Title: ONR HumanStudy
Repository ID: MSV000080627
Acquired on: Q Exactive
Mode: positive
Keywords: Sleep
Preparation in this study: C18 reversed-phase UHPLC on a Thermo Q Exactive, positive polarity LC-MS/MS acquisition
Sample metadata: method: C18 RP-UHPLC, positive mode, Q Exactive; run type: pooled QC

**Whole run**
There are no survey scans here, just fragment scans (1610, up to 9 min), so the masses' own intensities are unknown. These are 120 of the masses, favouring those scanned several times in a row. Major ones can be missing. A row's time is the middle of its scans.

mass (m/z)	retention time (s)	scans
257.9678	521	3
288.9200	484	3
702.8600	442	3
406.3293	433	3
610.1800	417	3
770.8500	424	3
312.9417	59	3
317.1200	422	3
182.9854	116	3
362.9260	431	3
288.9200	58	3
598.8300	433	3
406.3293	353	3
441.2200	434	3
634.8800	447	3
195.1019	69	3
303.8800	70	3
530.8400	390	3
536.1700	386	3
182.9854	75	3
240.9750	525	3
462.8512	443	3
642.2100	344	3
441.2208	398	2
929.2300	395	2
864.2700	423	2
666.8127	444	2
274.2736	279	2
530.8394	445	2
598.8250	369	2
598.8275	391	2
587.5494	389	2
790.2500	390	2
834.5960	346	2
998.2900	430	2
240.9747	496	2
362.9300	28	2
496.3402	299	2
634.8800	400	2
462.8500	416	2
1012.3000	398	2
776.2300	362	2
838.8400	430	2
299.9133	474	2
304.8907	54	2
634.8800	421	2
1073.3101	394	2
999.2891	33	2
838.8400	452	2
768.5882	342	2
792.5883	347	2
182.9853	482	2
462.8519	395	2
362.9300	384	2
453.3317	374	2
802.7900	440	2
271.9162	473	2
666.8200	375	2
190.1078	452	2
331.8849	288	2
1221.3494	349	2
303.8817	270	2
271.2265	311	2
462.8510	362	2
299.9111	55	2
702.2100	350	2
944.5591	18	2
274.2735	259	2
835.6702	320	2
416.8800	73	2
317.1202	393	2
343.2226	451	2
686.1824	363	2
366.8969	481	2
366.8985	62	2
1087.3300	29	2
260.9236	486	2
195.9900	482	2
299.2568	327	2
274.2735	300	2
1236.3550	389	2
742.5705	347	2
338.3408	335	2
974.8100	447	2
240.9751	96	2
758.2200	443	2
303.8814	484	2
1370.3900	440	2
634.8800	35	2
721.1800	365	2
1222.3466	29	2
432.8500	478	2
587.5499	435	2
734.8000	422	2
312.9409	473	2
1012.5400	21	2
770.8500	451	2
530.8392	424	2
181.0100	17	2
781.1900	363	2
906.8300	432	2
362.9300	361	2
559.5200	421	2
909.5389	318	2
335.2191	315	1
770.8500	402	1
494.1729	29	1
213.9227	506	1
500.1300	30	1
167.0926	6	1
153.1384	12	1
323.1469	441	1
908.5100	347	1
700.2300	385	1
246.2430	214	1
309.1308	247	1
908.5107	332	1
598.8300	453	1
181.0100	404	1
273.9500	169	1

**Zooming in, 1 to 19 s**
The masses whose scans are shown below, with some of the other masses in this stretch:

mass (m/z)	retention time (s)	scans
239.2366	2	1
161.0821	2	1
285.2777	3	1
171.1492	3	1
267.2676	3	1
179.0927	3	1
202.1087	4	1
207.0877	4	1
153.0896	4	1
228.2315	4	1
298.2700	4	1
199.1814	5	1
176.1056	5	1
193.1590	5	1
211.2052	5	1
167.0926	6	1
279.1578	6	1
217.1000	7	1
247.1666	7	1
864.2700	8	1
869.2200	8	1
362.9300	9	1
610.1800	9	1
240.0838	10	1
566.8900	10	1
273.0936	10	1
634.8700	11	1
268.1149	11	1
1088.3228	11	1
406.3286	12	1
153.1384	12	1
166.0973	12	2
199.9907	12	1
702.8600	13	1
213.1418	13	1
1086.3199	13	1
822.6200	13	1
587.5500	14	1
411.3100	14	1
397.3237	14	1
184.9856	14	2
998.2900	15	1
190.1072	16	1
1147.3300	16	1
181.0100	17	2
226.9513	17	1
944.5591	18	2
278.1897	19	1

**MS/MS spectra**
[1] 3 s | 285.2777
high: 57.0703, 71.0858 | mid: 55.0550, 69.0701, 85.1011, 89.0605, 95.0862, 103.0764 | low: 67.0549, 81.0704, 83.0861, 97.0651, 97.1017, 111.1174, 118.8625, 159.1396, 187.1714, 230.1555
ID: [M+H]+ of C18H36O2; a weak lead is stearic acid, CCCCCCCCCCCCCCCCCC(=O)O or something close to it. Likely class: Fatty Acyls.
Peak formulas, by exact mass: m/z 111.1174 C8H15+ (loss of C10H22O2) | m/z 103.0764 C5H11O2+ (loss of C13H26) | m/z 97.1017 C7H13+ (loss of C11H24O2) | m/z 97.0651 C6H9O+ | m/z 95.0862 C7H11+ | m/z 85.1011 C6H13+ | m/z 83.0861 C6H11+ | m/z 81.0704 C6H9+ | m/z 71.0858 C5H11+ | m/z 69.0701 C5H9+ | m/z 67.0549 C5H7+ | m/z 57.0703 C4H9+ | m/z 55.0550 C4H7+

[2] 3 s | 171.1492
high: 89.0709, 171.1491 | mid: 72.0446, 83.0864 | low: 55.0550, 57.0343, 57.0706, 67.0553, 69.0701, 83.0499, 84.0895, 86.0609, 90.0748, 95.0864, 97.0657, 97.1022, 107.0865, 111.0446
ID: [M+H]+ of C9H18N2O; best candidate, uncertain: 3-Cyclohexyl-1,1-dimethylurea, CN(C)C(=O)NC1CCCCC1.
Peak formulas, by exact mass: m/z 171.1491 C9H19N2O+ precursor | m/z 97.1022 C7H13+ (loss of C2H6N2O) | m/z 89.0709 C3H9N2O+ (loss of C6H10) | m/z 86.0609 C4H8NO+ (loss of C5H11N) | m/z 83.0864 C6H11+ (loss of C3H8N2O) | m/z 72.0446 C3H6NO+ (loss of C6H13N) | m/z 69.0701 C5H9+ (loss of C4H10N2O) | m/z 55.0550 C4H7+ (loss of C5H12N2O)
Possible structures for C9H18N2O [M+H]+ (probability): 60% 3-Cyclohexyl-1,1-dimethylurea, CN(C)C(=O)NC1CCCCC1 | 40% other

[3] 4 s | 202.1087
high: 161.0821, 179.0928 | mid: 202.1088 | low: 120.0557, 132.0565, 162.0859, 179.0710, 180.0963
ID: The ion is C10H12N5+. A better scan would help confirm this.
Peak formulas, by exact mass: m/z 202.1088 C10H12N5+ precursor | m/z 161.0821 C8H9N4+ (loss of C2H3N) | m/z 120.0557 C6H6N3+ (loss of C4H6N2)

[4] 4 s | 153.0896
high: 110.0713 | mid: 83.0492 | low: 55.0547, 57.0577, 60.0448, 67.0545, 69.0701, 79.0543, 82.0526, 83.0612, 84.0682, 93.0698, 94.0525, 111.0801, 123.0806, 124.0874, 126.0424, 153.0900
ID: Ion C9H13O2+, likely [M+H]+ of C9H12O2; structure open.

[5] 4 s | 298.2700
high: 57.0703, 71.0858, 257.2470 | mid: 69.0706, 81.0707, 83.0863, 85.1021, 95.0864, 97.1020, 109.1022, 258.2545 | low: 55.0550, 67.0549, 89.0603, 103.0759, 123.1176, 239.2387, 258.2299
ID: Not annotated.

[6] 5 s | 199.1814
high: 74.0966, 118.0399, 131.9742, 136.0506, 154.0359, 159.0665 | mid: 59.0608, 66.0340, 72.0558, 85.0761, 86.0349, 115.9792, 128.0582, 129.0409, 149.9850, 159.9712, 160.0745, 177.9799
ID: The ion is C11H23N2O+. A better scan would help confirm this. Some main peaks are unassigned, so the spectrum may be mixed.

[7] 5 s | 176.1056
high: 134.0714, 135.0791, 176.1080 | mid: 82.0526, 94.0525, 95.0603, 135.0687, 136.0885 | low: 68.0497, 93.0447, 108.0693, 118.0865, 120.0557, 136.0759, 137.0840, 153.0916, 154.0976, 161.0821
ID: Ion formula probably C11H14NO+. A better scan would help confirm this.

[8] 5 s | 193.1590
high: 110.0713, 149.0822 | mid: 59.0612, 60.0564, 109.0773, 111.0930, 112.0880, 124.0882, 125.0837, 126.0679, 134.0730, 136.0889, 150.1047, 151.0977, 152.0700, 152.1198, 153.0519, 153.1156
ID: The ion is C13H21O+. A better scan would help confirm this. Some main peaks are unassigned, so the spectrum may be mixed.

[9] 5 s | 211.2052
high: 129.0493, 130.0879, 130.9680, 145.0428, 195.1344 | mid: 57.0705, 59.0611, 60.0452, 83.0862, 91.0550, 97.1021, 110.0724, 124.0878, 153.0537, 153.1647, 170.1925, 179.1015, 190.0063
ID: Unassigned.

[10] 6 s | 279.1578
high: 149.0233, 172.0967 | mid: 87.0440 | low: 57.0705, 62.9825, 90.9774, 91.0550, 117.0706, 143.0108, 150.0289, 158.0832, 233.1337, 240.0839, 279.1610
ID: Ion C16H23O4+, likely [M+H]+ of C16H22O4; structure open. Likely class: Benzene and substituted derivatives.
Peak formulas, by exact mass: m/z 279.1610 C16H23O4+ precursor | m/z 149.0233 C8H5O3+ (loss of C8H18O) | m/z 91.0550 C7H7+ (loss of C9H16O4) | m/z 87.0440 C4H7O2+ (loss of C12H16O2) | m/z 57.0705 C4H9+
Possible structures for C16H22O4 [M+H]+ (probability): 26% Dibutyl phthalate, CCCCOC(=O)c1ccccc1C(=O)OCCCC | 3% Diisobutyl phthalate, CC(C)COC(=O)c1ccccc1C(=O)OCC(C)C | 71% other

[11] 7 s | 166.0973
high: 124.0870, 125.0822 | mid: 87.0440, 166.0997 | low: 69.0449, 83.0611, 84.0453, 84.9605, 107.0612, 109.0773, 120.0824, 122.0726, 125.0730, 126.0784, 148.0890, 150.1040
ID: Ion C8H12N3O+, likely [M+H]+ of C8H11N3O; structure open.
Peak formulas, by exact mass: m/z 124.0870 C6H10N3+ (loss of C2H2O) | m/z 84.0453 C4H6NO+ (loss of C4H6N2) | m/z 83.0611 C4H7N2+ (loss of C4H5NO) | m/z 69.0449 C3H5N2+ (loss of C5H7NO)
Possible structures for C8H11N3O [M+H]+ (probability): 9% N-(2,5-dimethylpyrimidin-4-yl)acetamide, CC(=O)Nc1nc(C)ncc1C (in silico) | 4% CC(=O)Nc1cnc(C)nc1C (in silico) | 4% CC(=O)Nc1nc(C)cnc1C (in silico) | 83% other

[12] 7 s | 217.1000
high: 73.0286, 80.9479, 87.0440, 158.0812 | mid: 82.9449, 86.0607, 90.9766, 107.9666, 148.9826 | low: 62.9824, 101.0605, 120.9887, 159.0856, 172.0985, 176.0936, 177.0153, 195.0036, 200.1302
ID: No annotation.

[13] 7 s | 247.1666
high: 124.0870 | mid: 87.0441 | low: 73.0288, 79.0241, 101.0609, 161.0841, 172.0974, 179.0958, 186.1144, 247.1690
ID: Possibly a dimer of the ion at 124.0870.

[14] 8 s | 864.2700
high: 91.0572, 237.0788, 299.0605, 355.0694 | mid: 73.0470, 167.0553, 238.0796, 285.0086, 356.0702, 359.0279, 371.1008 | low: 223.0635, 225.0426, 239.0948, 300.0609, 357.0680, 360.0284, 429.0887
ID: Likely siloxane background ion.

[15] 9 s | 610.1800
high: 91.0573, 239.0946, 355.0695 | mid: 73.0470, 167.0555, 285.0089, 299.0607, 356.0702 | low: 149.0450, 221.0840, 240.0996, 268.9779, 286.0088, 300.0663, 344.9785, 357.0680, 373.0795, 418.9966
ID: Likely siloxane background ion.

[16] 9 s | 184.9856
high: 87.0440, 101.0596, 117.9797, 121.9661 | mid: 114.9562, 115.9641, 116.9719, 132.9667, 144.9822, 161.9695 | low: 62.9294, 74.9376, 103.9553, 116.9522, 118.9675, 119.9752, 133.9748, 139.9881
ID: Likely inorganic or metal-containing ion.

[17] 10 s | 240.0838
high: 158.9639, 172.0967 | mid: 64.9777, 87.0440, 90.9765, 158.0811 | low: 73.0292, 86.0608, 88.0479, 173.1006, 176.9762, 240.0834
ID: Ion formula probably C9H15NNaO5+. Another ion of the same compound would help confirm this. Some main peaks are unassigned, so the spectrum may be mixed.

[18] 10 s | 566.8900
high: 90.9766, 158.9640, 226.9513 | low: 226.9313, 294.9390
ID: Likely salt cluster ion.

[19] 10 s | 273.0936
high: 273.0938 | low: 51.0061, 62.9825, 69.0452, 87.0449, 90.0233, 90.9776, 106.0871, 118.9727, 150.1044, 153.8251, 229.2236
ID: No annotation.

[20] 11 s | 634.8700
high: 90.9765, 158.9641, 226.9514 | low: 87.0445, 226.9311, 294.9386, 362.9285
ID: Likely inorganic or metal-containing ion.

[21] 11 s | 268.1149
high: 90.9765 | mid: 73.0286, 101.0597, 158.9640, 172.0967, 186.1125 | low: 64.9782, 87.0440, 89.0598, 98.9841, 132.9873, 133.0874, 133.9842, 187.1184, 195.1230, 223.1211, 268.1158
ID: Not annotated.

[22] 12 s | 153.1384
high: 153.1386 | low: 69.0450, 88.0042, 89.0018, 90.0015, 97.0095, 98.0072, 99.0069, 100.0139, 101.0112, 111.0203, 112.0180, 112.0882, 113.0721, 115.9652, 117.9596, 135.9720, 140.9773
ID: Ion formula probably C9H17N2+. Another ion of the same compound would help confirm this.

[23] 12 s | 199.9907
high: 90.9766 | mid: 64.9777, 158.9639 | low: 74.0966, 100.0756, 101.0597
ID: Likely inorganic or metal-containing ion.

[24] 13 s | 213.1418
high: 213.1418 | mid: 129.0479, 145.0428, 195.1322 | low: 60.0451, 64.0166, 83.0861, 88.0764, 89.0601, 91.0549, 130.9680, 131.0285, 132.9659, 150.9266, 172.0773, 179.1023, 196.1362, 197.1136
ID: Precursor loses H2O to 195.1322.

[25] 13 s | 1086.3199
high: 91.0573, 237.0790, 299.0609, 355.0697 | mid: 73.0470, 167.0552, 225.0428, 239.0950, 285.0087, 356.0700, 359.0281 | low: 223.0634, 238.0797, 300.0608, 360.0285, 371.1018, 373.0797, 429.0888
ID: Likely siloxane background ion.

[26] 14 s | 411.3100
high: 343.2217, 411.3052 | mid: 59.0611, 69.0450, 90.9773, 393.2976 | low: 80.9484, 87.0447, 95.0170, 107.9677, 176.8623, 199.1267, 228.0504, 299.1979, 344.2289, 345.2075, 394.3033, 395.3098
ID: Precursor loses H2O to 393.2976.

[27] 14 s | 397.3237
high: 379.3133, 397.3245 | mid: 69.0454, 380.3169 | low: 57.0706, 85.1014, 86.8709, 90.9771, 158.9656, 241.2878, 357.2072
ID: Precursor loses H2O to 379.3133. Formula candidates: C26H41N2O+, score 0.66. Top candidate: [M+H]+ of C26H40N2O. Under C26H41N2O+: peaks explained: 379.3133 C26H39N2+, 69.0454 C3H5N2+, 57.0706 C4H9+.

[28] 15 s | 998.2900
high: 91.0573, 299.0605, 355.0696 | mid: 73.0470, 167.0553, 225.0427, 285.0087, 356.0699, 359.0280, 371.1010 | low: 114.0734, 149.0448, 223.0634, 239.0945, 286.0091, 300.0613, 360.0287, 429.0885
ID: Likely siloxane background ion.

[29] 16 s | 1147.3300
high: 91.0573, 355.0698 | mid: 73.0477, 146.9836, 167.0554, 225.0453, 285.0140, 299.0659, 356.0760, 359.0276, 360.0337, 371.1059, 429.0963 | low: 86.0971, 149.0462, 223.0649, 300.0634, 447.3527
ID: Likely siloxane background ion.

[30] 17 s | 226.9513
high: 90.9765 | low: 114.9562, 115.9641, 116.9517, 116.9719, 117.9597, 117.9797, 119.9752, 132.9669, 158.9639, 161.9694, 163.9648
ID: Likely salt cluster ion.

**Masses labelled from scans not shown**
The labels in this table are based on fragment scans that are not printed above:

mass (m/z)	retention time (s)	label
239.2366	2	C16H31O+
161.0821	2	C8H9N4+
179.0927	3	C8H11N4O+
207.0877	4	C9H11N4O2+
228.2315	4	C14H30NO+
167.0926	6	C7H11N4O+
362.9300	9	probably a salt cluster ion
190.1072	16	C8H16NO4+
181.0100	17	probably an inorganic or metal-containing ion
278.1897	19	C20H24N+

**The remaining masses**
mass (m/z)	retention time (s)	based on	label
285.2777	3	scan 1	tentatively stearic acid or an isomer, C18H36O2 [M+H]+
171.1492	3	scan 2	tentatively 3-Cyclohexyl-1,1-dimethylurea, C9H18N2O [M+H]+
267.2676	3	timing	probably [M+H-H2O]+ of the molecule that gives 285.2777 (tentatively stearic acid or an isomer)
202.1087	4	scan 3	probably C10H12N5+
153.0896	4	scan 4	probably C9H12O2 [M+H]+
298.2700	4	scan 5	no label
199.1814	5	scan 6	probably C11H23N2O+ (the spectrum may be mixed)
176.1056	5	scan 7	tentatively C11H14NO+
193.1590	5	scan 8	probably C13H21O+ (the spectrum may be mixed)
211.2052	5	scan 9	no label
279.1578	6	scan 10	probably C16H22O4 [M+H]+
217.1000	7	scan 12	no label
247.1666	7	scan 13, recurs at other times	no label (perhaps background, or a peak's tail)
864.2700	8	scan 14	probably a siloxane background ion
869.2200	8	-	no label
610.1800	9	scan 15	probably a siloxane background ion
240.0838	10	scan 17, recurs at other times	tentatively C9H15NNaO5+ (the spectrum may be mixed) (perhaps background, or a peak's tail)
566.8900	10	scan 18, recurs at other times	probably a salt cluster ion (perhaps background, or a peak's tail)
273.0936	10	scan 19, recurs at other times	no label (perhaps background, or a peak's tail)
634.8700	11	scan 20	probably an inorganic or metal-containing ion
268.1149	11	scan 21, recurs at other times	no label (perhaps background, or a peak's tail)
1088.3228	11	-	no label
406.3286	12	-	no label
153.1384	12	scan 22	tentatively C9H17N2+
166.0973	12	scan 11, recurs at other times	probably C8H11N3O [M+H]+ (perhaps background, or a peak's tail)
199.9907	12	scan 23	probably an inorganic or metal-containing ion
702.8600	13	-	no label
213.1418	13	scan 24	no label
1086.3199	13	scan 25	probably a siloxane background ion
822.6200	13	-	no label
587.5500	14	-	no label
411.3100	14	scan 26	no label
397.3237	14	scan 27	no label
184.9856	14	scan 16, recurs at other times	probably an inorganic or metal-containing ion (perhaps background, or a peak's tail)
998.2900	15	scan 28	probably a siloxane background ion
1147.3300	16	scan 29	probably a siloxane background ion
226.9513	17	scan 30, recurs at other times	probably a salt cluster ion (perhaps background, or a peak's tail)
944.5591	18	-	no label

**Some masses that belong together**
- At 3 s, 2 masses probably come from one molecule, tentatively stearic acid or an isomer (C18H36O2): 285.2777 [M+H]+ and 267.2676 [M+H-H2O]+.